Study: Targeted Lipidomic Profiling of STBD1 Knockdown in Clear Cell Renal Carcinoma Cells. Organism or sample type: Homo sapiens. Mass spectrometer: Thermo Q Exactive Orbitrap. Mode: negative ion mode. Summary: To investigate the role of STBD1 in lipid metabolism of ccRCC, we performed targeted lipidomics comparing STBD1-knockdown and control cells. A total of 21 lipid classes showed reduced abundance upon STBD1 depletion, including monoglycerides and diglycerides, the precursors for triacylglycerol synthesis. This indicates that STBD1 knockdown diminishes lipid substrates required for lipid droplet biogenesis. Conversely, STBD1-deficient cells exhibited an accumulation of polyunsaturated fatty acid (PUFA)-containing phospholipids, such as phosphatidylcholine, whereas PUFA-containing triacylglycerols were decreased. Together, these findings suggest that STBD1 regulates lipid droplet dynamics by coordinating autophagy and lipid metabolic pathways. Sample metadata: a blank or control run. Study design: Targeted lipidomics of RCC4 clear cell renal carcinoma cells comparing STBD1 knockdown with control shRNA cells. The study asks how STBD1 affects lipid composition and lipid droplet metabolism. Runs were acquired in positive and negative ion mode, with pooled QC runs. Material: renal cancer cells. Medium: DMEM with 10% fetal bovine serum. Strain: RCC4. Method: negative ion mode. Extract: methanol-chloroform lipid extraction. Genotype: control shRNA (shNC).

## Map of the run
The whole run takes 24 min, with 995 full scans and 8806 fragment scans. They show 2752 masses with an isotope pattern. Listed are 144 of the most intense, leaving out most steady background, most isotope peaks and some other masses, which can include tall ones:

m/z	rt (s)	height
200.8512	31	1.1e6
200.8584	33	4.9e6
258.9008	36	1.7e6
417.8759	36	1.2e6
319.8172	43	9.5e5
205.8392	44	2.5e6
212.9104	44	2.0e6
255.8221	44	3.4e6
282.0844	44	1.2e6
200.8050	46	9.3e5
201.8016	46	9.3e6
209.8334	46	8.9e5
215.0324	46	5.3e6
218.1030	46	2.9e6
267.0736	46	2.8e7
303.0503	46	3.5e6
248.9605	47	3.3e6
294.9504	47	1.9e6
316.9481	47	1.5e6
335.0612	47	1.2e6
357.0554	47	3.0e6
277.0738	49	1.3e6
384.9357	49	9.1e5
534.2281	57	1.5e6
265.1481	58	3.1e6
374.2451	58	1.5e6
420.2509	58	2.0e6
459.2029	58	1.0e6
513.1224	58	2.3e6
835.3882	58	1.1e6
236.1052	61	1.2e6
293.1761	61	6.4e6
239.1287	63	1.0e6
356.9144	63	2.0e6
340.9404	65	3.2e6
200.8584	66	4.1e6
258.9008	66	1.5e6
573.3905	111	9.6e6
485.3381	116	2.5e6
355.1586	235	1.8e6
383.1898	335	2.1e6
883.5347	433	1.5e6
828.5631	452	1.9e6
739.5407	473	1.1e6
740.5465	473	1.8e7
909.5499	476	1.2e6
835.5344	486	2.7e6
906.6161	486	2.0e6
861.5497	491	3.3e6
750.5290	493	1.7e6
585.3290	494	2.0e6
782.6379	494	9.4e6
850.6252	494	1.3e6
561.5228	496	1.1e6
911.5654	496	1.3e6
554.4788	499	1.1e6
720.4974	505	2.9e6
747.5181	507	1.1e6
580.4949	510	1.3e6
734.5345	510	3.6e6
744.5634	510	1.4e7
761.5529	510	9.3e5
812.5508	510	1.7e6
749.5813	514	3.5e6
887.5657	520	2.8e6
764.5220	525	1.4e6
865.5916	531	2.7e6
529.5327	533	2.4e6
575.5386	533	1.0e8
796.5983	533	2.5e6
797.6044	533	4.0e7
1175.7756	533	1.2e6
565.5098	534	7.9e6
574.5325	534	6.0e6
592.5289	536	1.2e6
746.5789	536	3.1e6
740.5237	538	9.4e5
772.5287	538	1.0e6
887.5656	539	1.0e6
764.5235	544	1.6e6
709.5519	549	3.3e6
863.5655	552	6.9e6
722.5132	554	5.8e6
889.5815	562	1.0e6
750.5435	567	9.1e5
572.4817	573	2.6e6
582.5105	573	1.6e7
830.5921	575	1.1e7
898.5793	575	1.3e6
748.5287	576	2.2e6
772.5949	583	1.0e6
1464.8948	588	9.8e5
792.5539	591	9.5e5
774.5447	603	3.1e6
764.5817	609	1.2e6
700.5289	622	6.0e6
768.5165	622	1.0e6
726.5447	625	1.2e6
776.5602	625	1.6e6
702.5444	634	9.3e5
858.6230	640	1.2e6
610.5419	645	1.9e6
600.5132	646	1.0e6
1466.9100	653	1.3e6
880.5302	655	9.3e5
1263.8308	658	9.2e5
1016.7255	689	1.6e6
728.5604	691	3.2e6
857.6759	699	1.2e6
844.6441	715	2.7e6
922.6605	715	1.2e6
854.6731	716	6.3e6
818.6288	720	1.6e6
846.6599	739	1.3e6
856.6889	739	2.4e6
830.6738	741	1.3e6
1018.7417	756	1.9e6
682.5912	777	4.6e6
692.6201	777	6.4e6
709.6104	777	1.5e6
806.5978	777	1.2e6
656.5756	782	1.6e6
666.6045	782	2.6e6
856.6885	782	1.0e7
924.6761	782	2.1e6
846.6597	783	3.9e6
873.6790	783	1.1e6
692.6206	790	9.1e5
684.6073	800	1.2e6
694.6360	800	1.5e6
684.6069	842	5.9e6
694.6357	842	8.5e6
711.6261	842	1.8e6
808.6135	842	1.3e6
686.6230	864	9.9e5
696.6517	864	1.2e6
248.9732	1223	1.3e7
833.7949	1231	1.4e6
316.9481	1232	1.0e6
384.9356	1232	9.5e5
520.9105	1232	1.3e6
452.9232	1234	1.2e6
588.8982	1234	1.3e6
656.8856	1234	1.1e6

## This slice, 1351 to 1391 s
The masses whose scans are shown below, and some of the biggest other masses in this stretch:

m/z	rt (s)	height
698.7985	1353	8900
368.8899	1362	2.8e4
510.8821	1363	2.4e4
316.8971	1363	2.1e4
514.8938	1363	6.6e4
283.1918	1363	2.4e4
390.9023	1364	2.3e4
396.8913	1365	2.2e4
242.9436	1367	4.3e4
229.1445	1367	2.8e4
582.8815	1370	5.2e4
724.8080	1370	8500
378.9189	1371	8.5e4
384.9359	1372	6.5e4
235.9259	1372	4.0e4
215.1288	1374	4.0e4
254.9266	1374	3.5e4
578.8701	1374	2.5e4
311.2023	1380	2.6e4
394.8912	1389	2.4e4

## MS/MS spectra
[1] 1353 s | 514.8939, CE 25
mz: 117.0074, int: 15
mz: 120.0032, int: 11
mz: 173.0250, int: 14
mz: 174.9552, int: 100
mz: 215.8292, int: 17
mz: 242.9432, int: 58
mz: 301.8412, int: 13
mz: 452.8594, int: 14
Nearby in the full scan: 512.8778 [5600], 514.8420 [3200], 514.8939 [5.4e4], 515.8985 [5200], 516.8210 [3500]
Reads as inorganic or metal-containing ion.

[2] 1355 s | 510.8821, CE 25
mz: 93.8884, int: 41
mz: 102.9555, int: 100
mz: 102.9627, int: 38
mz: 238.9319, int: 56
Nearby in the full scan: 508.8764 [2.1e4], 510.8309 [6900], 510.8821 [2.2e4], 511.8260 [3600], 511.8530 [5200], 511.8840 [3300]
Reads as inorganic or metal-containing ion.

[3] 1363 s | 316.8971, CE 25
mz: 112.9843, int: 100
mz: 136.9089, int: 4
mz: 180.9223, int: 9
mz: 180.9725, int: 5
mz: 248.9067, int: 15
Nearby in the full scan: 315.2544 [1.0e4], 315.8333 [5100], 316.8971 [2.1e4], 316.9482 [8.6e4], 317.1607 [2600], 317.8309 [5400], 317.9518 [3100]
Reads as inorganic or metal-containing ion. The spectrum may be mixed.

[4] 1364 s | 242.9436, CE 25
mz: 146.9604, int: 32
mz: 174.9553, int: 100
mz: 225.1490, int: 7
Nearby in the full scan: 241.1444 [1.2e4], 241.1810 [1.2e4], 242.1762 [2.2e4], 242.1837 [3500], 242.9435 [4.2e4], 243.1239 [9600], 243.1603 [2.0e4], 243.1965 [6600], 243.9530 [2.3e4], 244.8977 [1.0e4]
Reads as inorganic or metal-containing ion. This scan alone may not settle the call.

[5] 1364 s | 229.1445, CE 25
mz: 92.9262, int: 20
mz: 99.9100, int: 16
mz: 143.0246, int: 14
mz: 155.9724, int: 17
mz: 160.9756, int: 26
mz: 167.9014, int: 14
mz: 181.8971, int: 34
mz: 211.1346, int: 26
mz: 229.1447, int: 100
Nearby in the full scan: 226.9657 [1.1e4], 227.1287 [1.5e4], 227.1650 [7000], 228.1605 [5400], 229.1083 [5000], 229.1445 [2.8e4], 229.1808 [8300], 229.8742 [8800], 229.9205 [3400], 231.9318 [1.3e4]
The ion is C12H21O4-.

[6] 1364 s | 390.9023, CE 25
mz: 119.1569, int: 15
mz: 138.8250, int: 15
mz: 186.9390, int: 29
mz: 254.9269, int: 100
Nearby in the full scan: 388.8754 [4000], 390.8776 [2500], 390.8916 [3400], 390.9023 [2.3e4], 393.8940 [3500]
Reads as inorganic or metal-containing ion.

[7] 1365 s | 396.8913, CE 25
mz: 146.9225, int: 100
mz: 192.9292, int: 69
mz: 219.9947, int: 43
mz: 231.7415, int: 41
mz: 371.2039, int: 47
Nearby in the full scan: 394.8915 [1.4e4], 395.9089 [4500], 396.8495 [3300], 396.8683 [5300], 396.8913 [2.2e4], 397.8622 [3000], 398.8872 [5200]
Reads as inorganic or metal-containing ion.

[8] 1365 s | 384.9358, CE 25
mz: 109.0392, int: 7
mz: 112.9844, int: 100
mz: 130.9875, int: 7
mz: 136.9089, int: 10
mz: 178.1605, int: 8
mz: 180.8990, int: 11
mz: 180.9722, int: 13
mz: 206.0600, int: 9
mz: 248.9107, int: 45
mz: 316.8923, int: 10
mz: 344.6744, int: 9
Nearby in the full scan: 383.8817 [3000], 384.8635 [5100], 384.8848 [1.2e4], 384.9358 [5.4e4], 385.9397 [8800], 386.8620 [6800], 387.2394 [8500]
Reads as inorganic or metal-containing ion. This scan alone may not settle the call.

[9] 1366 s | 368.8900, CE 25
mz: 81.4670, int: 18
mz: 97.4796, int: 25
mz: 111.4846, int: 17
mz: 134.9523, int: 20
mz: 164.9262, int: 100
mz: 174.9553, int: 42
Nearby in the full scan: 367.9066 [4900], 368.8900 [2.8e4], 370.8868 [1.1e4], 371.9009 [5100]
Reads as inorganic or metal-containing ion. This scan alone may not settle the call.

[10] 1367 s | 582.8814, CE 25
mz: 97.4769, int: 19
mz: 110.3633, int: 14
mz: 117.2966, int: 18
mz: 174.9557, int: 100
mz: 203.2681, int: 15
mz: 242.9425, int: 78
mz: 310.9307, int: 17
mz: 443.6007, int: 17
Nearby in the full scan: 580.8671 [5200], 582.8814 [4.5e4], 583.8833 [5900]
Reads as inorganic or metal-containing ion.

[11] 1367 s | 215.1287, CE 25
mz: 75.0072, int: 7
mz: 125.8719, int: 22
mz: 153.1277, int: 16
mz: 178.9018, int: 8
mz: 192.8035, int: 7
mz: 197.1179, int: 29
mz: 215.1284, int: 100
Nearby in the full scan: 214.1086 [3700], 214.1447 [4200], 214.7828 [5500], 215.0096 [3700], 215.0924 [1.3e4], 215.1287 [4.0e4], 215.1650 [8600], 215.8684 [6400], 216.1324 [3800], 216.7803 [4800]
Likely formula C11H20O4 ([M-H]-, ion C11H19O4-).
Peaks:
  153.1277: C10H17O- loss of CH2O3
  197.1179: C11H17O3- loss of H2O
  215.1284: C11H19O4- (precursor)

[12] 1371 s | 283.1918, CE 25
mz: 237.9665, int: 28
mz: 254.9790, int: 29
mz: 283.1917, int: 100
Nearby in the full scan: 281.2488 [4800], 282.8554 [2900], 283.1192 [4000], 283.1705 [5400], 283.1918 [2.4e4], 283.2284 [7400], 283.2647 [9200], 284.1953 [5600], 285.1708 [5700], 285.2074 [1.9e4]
Best ion formula, uncertain: C16H27O4-. This scan alone may not settle the call. The spectrum may be mixed.

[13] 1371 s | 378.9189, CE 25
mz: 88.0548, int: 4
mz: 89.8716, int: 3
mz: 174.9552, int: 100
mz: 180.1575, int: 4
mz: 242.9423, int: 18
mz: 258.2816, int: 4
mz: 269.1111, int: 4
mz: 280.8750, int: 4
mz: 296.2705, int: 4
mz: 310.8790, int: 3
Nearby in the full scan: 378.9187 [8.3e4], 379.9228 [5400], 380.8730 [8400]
Reads as inorganic or metal-containing ion.

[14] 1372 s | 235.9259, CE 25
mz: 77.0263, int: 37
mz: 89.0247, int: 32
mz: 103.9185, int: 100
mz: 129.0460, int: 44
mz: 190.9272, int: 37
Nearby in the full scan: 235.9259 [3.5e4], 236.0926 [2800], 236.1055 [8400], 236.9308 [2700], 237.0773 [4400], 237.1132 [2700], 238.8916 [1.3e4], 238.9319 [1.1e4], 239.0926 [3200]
Reads as inorganic or metal-containing ion. This scan alone may not settle the call.

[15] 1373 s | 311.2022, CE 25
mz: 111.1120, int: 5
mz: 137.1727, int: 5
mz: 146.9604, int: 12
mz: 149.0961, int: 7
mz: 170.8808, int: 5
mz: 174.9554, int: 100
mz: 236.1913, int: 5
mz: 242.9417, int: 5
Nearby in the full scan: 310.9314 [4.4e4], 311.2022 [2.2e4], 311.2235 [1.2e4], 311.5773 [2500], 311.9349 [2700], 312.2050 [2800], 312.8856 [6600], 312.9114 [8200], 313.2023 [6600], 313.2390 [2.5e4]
Best ion formula, uncertain: C21H27O2-. Much of the strong signal is not assigned to this ion. The spectrum may be mixed.

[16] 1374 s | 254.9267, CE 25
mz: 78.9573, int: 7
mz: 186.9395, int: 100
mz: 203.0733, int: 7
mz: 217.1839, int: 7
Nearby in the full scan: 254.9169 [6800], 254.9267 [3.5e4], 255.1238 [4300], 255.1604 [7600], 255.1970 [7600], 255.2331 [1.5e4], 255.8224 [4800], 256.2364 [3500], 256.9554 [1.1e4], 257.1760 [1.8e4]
Reads as inorganic or metal-containing ion. The spectrum may be mixed.

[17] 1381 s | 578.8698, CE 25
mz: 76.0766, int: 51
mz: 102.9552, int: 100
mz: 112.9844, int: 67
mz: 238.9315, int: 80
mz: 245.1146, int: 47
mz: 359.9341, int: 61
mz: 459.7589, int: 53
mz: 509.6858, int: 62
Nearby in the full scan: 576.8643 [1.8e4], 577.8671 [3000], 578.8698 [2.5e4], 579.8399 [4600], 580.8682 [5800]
Reads as inorganic or metal-containing ion.

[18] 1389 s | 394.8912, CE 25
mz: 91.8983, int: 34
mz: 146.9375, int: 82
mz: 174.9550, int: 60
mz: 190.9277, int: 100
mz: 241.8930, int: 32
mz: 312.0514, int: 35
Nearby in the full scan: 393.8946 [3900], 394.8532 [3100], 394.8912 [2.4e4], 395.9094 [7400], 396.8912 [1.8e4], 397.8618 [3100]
Probably not a sample metabolite as such: copper adduct ion, CuC6H3N3O12Na-.

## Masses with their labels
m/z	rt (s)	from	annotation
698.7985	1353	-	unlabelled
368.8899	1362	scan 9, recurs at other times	probably an inorganic or metal-containing ion (perhaps background, or a peak's tail)
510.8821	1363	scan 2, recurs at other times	probably an inorganic or metal-containing ion (perhaps background, or a peak's tail)
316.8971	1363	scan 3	probably an inorganic or metal-containing ion
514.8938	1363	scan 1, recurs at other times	probably an inorganic or metal-containing ion (perhaps background, or a peak's tail)
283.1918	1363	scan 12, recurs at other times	tentatively C16H27O4- (the spectrum may be mixed) (perhaps background, or a peak's tail)
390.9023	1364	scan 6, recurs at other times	probably an inorganic or metal-containing ion (perhaps background, or a peak's tail)
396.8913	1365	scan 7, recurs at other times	probably an inorganic or metal-containing ion (perhaps background, or a peak's tail)
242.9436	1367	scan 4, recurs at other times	probably an inorganic or metal-containing ion (perhaps background, or a peak's tail)
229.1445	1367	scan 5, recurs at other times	probably C12H21O4- (perhaps background, or a peak's tail)
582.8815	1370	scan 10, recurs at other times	probably an inorganic or metal-containing ion (perhaps background, or a peak's tail)
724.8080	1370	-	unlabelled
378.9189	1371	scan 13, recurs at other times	probably an inorganic or metal-containing ion (perhaps background, or a peak's tail)
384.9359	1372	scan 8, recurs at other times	probably an inorganic or metal-containing ion (perhaps background, or a peak's tail)
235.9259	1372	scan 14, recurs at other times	probably an inorganic or metal-containing ion (perhaps background, or a peak's tail)
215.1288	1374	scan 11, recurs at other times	probably C11H20O4 [M-H]- (perhaps background, or a peak's tail)
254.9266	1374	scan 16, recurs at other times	probably an inorganic or metal-containing ion (perhaps background, or a peak's tail)
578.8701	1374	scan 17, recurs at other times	probably an inorganic or metal-containing ion (perhaps background, or a peak's tail)
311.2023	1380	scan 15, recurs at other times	tentatively C21H27O2- (the spectrum may be mixed) (perhaps background, or a peak's tail)
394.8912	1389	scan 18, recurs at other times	probably a copper adduct ion (perhaps background, or a peak's tail)